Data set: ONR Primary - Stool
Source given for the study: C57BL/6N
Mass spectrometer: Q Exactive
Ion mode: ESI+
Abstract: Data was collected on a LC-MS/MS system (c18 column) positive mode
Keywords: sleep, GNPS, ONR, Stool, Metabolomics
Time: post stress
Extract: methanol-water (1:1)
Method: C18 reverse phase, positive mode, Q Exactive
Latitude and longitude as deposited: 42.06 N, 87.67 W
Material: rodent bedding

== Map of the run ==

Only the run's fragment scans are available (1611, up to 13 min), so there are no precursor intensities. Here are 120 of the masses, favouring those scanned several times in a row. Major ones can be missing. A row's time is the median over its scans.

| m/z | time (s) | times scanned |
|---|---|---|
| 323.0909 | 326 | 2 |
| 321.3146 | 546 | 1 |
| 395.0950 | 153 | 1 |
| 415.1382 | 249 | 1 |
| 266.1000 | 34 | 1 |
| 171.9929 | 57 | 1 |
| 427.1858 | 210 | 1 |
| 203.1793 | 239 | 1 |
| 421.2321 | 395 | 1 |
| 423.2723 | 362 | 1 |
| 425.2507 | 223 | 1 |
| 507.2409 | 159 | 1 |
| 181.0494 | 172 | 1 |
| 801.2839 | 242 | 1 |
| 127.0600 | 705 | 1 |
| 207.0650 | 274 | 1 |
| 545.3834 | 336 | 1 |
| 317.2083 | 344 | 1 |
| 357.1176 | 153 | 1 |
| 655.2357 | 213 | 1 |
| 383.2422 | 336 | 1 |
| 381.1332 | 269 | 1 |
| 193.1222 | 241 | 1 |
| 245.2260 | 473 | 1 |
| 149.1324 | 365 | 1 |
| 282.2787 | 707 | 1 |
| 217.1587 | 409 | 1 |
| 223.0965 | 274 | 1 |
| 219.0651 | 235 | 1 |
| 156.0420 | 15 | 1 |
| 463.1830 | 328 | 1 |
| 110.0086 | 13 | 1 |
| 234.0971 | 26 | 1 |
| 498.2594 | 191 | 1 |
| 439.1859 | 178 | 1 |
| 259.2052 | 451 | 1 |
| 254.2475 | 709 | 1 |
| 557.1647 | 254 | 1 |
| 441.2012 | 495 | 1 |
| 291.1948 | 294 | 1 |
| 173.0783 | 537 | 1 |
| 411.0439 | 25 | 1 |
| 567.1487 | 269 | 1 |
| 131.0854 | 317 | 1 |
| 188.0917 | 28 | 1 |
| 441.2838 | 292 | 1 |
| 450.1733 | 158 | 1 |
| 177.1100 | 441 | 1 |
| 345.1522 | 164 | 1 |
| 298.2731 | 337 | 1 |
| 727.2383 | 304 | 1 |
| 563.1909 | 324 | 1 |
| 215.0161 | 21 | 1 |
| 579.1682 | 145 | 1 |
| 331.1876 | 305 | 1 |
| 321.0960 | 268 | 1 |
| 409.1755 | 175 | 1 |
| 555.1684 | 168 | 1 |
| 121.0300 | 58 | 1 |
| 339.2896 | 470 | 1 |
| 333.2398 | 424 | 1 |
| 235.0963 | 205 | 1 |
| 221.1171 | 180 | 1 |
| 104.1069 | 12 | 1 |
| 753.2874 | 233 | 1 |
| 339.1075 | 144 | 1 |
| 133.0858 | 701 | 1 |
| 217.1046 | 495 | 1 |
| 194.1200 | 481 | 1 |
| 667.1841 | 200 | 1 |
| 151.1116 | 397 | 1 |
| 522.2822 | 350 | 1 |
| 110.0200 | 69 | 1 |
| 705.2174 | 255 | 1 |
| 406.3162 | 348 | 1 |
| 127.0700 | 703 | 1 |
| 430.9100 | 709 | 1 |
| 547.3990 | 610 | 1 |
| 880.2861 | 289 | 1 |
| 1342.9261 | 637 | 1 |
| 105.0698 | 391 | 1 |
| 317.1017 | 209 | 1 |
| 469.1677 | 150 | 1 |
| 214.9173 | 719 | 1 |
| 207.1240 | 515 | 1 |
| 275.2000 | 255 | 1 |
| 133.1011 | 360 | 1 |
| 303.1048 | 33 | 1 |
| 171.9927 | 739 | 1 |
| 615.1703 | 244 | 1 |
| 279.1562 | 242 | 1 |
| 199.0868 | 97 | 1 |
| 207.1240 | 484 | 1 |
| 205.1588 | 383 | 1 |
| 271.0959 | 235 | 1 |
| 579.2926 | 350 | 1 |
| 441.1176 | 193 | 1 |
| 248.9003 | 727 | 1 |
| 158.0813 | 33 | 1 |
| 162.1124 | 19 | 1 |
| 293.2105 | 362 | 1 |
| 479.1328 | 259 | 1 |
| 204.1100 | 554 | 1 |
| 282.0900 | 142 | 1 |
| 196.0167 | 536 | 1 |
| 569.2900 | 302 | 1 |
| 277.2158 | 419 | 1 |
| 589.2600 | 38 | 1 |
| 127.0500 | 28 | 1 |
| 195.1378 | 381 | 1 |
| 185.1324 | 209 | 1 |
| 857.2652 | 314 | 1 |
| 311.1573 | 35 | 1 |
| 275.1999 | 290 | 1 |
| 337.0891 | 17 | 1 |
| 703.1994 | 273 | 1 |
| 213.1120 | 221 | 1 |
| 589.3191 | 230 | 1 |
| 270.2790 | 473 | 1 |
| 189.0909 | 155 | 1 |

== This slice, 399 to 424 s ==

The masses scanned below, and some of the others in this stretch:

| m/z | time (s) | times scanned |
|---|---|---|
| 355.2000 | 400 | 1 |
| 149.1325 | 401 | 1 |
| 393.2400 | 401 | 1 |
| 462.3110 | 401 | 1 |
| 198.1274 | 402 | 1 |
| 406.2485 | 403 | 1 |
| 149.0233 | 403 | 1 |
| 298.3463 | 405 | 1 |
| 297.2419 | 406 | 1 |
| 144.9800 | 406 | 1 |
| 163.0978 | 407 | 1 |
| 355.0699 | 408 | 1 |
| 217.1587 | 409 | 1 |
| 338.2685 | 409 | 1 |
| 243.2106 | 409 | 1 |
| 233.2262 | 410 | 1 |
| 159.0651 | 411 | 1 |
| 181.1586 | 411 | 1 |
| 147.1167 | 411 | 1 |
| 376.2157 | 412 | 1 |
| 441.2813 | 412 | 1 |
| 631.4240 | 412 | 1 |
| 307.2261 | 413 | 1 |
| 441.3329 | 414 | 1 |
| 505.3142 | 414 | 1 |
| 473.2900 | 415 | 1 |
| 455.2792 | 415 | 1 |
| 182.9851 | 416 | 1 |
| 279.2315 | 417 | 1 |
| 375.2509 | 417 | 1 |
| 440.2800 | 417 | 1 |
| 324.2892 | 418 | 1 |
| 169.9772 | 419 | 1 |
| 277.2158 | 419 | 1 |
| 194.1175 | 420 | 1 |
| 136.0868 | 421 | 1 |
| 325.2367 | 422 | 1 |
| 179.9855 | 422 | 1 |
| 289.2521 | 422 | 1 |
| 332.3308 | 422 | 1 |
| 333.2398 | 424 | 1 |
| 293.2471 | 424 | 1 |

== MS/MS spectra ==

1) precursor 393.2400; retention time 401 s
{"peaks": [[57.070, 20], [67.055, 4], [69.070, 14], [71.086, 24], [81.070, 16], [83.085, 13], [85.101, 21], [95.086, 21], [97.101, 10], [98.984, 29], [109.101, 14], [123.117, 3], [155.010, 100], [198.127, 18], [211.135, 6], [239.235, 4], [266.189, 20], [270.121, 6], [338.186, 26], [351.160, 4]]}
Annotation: The ion is C19H38O6P+. Class: Glycerophospholipids.
Peak formulas, by exact mass:
57.070 C4H9+
69.070 C5H9+
71.086 C5H11+
81.070 C6H9+
83.085 C6H11+
85.101 C6H13+
95.086 C7H11+
97.101 C7H13+
98.984 H4O4P+
109.101 C8H13+
155.010 C3H8O5P+

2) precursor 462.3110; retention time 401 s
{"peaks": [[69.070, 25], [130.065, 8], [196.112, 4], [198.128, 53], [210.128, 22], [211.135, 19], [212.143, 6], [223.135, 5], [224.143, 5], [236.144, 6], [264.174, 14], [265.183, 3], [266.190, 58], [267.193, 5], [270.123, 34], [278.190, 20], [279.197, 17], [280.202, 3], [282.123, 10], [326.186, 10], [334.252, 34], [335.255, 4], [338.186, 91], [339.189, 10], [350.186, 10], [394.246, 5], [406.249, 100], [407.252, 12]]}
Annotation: Putatively echinulin (C29H39N3O2, [M+H]+): C=CC(C)(C)c1[nH]c2c(CC=C(C)C)cc(CC=C(C)C)cc2c1CC1NC(=O)C(C)NC1=O. Class: Organic acids and derivatives > Carboxylic acids and derivatives.
Peak formulas, by exact mass:
130.065 C9H8N+ indolylmethyl (quinolinium)
196.112 C14H14N+
198.128 C14H16N+
210.128 C15H16N+
211.135 C15H17N+•
212.143 C15H18N+
224.143 C16H18N+
236.144 C17H18N+
264.174 C19H22N+
266.190 C19H24N+
270.123 C15H16N3O2+
278.190 C20H24N+
279.197 C20H25N+•
282.123 C16H16N3O2+
326.186 C19H24N3O2+
334.252 C24H32N+
338.186 C20H24N3O2+
350.186 C21H24N3O2+
406.249 C25H32N3O2+

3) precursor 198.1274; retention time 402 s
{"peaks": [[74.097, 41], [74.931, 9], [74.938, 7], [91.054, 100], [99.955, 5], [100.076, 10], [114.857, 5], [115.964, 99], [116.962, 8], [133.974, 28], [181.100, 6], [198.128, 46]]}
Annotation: The ion is C14H16N+.

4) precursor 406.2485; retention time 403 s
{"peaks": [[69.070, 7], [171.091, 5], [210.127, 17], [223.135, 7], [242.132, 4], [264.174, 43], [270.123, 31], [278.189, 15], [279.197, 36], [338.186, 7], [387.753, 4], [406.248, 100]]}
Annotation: The ion is C25H32N3O2+. Class: Carboxylic acids and derivatives.
Peak formulas, by exact mass:
69.070 C5H9+
171.091 C11H11N2+
210.127 C15H16N+
223.135 C16H17N+•
264.174 C19H22N+
270.123 C15H16N3O2+
278.189 C20H24N+
279.197 C20H25N+•
338.186 C20H24N3O2+
406.248 C25H32N3O2+ precursor

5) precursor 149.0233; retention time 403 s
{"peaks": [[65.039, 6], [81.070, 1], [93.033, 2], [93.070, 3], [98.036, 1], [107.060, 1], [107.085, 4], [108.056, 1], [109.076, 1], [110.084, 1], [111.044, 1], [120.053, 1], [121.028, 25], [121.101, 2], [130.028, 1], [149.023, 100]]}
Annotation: The ion is C8H5O3+.
Peak formulas, by exact mass:
65.039 C5H5+
93.033 C6H5O+
121.028 C7H5O2+
149.023 C8H5O3+ precursor

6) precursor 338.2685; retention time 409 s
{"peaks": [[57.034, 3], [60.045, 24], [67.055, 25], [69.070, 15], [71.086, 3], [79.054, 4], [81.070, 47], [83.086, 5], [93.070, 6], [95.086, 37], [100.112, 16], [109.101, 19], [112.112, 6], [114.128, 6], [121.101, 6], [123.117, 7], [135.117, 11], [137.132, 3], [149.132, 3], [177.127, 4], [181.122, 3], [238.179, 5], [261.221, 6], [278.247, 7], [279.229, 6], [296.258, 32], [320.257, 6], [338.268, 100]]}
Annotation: The ion is C20H36NO3+.
Peak formulas, by exact mass:
57.034 C3H5O+
60.045 C2H6NO+
67.055 C5H7+
69.070 C5H9+
71.086 C5H11+
79.054 C6H7+
81.070 C6H9+
83.086 C6H11+
93.070 C7H9+
95.086 C7H11+
100.112 C6H14N+
109.101 C8H13+
112.112 C7H14N+
114.128 C7H16N+
121.101 C9H13+
123.117 C9H15+
135.117 C10H15+
137.132 C10H17+
149.132 C11H17+
177.127 C12H17O+
181.122 C11H17O2+
238.179 C14H24NO2+
261.221 C18H29O+
278.247 C18H32NO+
296.258 C18H34NO2+
338.268 C20H36NO3+ precursor

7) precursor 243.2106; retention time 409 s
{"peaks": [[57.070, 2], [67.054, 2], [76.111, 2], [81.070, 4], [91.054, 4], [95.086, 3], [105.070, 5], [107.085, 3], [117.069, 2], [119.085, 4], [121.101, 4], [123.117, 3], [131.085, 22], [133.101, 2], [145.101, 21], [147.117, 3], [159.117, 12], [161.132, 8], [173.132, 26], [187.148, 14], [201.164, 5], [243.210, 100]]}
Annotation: The ion is C18H27+.
Candidates for C18H28O [M+H-H2O]+, with the chance of each:
CCC=CCC=CCC=CC=CC(O)CC=CCC (in silico) 4%
CCC=CCC=CC=CC(O)CC=CCC=CCC (in silico) 3%
CCC=CCC=CCC=CCC=CC=CC(O)CC (in silico) 3%
not listed 90%
Peak formulas, by exact mass:
57.070 C4H9+
67.054 C5H7+
81.070 C6H9+
91.054 C7H7+
95.086 C7H11+
105.070 C8H9+
107.085 C8H11+
117.069 C9H9+
119.085 C9H11+
121.101 C9H13+
123.117 C9H15+
131.085 C10H11+
133.101 C10H13+
145.101 C11H13+
147.117 C11H15+
159.117 C12H15+
161.132 C12H17+
173.132 C13H17+
187.148 C14H19+
201.164 C15H21+
243.210 C18H27+ precursor

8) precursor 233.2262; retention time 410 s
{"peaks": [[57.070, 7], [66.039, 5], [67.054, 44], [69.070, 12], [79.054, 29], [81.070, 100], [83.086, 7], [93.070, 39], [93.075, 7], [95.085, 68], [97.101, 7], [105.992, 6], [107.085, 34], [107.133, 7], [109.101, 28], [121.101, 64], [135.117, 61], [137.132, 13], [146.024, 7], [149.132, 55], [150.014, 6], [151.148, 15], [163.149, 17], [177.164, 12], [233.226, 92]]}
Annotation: The ion is C17H29+.
Peak formulas, by exact mass:
57.070 C4H9+
67.054 C5H7+
69.070 C5H9+
79.054 C6H7+
81.070 C6H9+
83.086 C6H11+
93.070 C7H9+
95.085 C7H11+
97.101 C7H13+
107.085 C8H11+
109.101 C8H13+
121.101 C9H13+
135.117 C10H15+
137.132 C10H17+
149.132 C11H17+
151.148 C11H19+
163.149 C12H19+
177.164 C13H21+
233.226 C17H29+ precursor

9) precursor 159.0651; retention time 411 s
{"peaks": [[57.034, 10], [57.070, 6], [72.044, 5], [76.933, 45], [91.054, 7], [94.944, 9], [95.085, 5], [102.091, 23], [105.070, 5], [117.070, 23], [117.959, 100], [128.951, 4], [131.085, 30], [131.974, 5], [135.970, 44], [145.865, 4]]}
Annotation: Likely inorganic or metal-containing ion. This scan alone may not settle the call.

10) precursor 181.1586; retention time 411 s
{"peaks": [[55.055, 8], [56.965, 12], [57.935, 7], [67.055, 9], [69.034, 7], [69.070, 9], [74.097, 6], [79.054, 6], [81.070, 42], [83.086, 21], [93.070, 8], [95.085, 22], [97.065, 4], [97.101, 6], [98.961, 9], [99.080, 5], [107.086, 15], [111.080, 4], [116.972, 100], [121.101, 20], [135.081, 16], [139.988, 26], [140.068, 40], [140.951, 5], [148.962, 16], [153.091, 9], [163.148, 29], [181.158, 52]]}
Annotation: The ion is C12H21O+.

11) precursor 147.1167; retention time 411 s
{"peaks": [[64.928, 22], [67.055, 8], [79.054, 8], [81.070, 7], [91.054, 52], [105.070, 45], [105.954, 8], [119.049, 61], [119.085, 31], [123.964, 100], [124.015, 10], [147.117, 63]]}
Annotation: Best ion formula, uncertain: C11H15+.

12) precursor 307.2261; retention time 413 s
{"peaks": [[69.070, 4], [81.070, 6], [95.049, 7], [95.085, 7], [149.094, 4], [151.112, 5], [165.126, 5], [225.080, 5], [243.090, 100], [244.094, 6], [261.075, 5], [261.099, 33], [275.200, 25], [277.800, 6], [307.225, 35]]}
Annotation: The ion is C19H31O3+. This scan alone may not settle the call. Much of the strong signal is not assigned to this ion.

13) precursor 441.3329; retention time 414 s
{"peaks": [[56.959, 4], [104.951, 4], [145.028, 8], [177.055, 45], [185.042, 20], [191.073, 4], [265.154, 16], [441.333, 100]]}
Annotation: Best ion formula, uncertain: C27H46NaO3+. This scan alone may not settle the call.

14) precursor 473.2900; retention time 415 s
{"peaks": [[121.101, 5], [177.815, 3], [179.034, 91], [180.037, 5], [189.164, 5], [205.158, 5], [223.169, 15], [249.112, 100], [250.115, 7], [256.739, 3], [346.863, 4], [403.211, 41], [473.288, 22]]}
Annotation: Best ion formula, uncertain: C28H41O6+.
Candidates for C28H40O6 [M+H]+, with the chance of each:
CCC(C)C(=O)C(C)C1=CC(=O)C2=C(OC3(C)CCC4OC(C)(C)C(O)CCC4(C)C3C2)C1=O 13%
Cochlioquinone b, CCC(C)C(=O)C(C)C1=CC(=O)C2=C(OC3(C)CCC4OC(C(C)(C)O)CCC4(C)C3C2)C1=O 10%
not listed 77%
Peak formulas, by exact mass:
121.101 C9H13+
179.034 C9H7O4+
189.164 C14H21+
205.158 C14H21O+
223.169 C14H23O2+
249.112 C14H17O4+
403.211 C23H31O6+
473.288 C28H41O6+ precursor

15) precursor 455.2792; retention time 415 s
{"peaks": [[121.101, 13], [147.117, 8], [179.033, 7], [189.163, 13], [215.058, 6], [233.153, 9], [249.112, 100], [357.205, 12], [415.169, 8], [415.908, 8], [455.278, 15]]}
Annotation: Best ion formula, uncertain: C28H39O5+. This ion alone may not settle the call.
Peak formulas, by exact mass:
121.101 C9H13+
147.117 C11H15+
179.033 C9H7O4+
189.163 C14H21+
233.153 C15H21O2+
249.112 C14H17O4+
357.205 C22H29O4+
455.278 C28H39O5+ precursor

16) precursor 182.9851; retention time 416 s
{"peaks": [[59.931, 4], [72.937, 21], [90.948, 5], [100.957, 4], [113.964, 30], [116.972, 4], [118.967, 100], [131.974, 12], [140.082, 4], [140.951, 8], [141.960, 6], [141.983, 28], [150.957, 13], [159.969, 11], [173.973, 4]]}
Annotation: Likely inorganic or metal-containing ion.

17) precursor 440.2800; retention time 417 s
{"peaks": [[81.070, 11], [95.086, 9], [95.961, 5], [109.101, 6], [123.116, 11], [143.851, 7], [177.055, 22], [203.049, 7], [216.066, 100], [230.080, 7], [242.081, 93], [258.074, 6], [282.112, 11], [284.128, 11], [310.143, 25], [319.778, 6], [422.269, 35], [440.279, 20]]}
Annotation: C27H38NO4+; most likely C27H37NO4 as [M+H]+. No structure assigned. Class: Prenol lipids.
Candidates for C27H37NO4 [M+H]+, with the chance of each:
N-demethylsambutoxin, CCC(C)CC(C)C=C(C)C1OC(c2c(O)c(-c3ccc(O)cc3)c[nH]c2=O)CCC1C 45%
not listed 55%
Peak formulas, by exact mass:
81.070 C6H9+
95.086 C7H11+
109.101 C8H13+
123.116 C9H15+
177.055 C10H9O3+
216.066 C12H10NO3+
230.080 C13H12NO3+
242.081 C14H12NO3+
282.112 C17H16NO3+
284.128 C17H18NO3+
310.143 C19H20NO3+
422.269 C27H36NO3+
440.279 C27H38NO4+ precursor

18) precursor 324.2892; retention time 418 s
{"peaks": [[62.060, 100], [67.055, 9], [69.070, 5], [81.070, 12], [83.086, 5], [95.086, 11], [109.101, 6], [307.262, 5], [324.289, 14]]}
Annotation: [M+H]+ of NAE 18:2, C20H37NO2.
Peak formulas, by exact mass:
62.060 C2H8NO+
67.055 C5H7+
69.070 C5H9+
81.070 C6H9+
83.086 C6H11+
95.086 C7H11+
109.101 C8H13+
307.262 C20H35O2+
324.289 C20H38NO2+ precursor

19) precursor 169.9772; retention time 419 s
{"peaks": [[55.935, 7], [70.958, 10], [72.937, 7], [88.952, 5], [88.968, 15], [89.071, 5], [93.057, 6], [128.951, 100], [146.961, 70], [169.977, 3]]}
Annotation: Likely inorganic or metal-containing ion.

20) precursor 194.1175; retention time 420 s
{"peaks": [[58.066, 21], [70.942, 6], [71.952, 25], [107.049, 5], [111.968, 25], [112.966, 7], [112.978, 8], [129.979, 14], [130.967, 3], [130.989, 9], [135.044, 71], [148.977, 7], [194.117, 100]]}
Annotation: Tentatively (4-carboxyphenyl)methyl-trimethylazanium, C[N+](C)(C)Cc1ccc(C(=O)O)cc1 (C11H16NO2, [M]+).
Candidates for C11H16NO2 [M]+, with the chance of each:
(4-carboxyphenyl)methyl-trimethylazanium, C[N+](C)(C)Cc1ccc(C(=O)O)cc1 53%
not listed 47%
Peak formulas, by exact mass:
58.066 C3H8N+
107.049 C7H7O+
135.044 C8H7O2+
194.117 C11H16NO2+ precursor

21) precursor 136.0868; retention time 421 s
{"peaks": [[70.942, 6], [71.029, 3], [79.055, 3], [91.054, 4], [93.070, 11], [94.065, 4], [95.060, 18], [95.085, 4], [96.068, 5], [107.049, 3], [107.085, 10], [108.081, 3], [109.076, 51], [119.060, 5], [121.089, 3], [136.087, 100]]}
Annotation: The ion is C7H10N3+.
Peak formulas, by exact mass:
79.055 C6H7+
94.065 C6H8N+
95.060 C5H7N2+
109.076 C6H9N2+
119.060 C7H7N2+
136.087 C7H10N3+ precursor

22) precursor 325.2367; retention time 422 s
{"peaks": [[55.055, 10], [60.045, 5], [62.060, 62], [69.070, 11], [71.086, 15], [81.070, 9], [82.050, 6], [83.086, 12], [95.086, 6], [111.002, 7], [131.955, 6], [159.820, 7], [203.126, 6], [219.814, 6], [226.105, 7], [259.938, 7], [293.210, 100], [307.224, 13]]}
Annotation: A weak lead: FA 18:3;O2 methyl ester, C19H32O4, [M+H]+. This scan alone may not settle the call.
Peak formulas, by exact mass:
55.055 C4H7+
69.070 C5H9+
71.086 C5H11+
81.070 C6H9+
83.086 C6H11+
95.086 C7H11+
293.210 C18H29O3+

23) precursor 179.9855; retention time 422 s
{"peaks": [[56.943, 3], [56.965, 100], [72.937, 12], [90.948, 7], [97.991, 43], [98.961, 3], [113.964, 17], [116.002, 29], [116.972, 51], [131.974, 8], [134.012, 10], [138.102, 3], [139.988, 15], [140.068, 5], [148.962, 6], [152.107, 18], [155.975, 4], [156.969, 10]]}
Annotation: Likely inorganic or metal-containing ion.

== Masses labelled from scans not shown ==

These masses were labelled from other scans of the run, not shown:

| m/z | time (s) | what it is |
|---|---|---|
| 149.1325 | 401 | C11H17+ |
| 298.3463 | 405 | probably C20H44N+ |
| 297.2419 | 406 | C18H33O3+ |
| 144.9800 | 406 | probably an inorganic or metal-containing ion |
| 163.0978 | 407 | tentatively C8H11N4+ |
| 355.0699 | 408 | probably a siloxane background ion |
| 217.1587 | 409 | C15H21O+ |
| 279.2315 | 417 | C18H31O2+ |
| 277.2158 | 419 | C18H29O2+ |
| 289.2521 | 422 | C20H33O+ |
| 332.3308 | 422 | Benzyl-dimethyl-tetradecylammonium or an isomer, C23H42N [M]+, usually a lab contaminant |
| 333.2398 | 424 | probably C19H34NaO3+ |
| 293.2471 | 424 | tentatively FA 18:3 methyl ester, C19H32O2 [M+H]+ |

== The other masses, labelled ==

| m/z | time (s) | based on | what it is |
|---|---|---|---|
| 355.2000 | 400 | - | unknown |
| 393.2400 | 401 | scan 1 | C19H38O6P+ |
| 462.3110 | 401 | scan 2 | putatively echinulin, C29H39N3O2 [M+H]+ |
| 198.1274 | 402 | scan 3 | probably C14H16N+ |
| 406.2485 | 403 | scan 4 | C25H32N3O2+ |
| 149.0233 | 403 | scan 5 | C8H5O3+ |
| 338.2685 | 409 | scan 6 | C20H36NO3+ |
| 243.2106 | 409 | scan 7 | C18H27+ |
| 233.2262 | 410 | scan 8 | C17H29+ |
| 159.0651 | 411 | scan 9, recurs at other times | probably an inorganic or metal-containing ion (perhaps background, or a peak's tail) |
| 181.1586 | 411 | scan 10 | probably C12H21O+ |
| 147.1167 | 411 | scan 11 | tentatively C11H15+ |
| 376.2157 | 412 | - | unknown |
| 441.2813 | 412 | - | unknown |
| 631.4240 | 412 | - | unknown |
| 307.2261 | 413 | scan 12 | probably C19H31O3+ (the spectrum may be mixed) |
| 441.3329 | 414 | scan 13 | tentatively C27H46NaO3+ |
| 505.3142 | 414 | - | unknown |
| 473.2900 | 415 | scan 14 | tentatively C28H41O6+ |
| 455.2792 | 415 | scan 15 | tentatively C28H39O5+ |
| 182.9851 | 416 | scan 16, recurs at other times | probably an inorganic or metal-containing ion (perhaps background, or a peak's tail) |
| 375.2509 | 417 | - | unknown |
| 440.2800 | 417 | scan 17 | probably C27H37NO4 [M+H]+ |
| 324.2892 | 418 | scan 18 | NAE 18:2, C20H37NO2 [M+H]+ |
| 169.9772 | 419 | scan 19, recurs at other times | probably an inorganic or metal-containing ion (perhaps background, or a peak's tail) |
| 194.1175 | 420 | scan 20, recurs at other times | tentatively (4-carboxyphenyl)methyl-trimethylazanium, C11H16NO2 [M]+, usually a lab contaminant (perhaps background, or a peak's tail) |
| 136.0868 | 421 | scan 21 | C7H10N3+ |
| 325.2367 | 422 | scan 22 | tentatively FA 18:3;O2 methyl ester, C19H32O4 [M+H]+ |
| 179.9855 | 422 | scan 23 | probably an inorganic or metal-containing ion |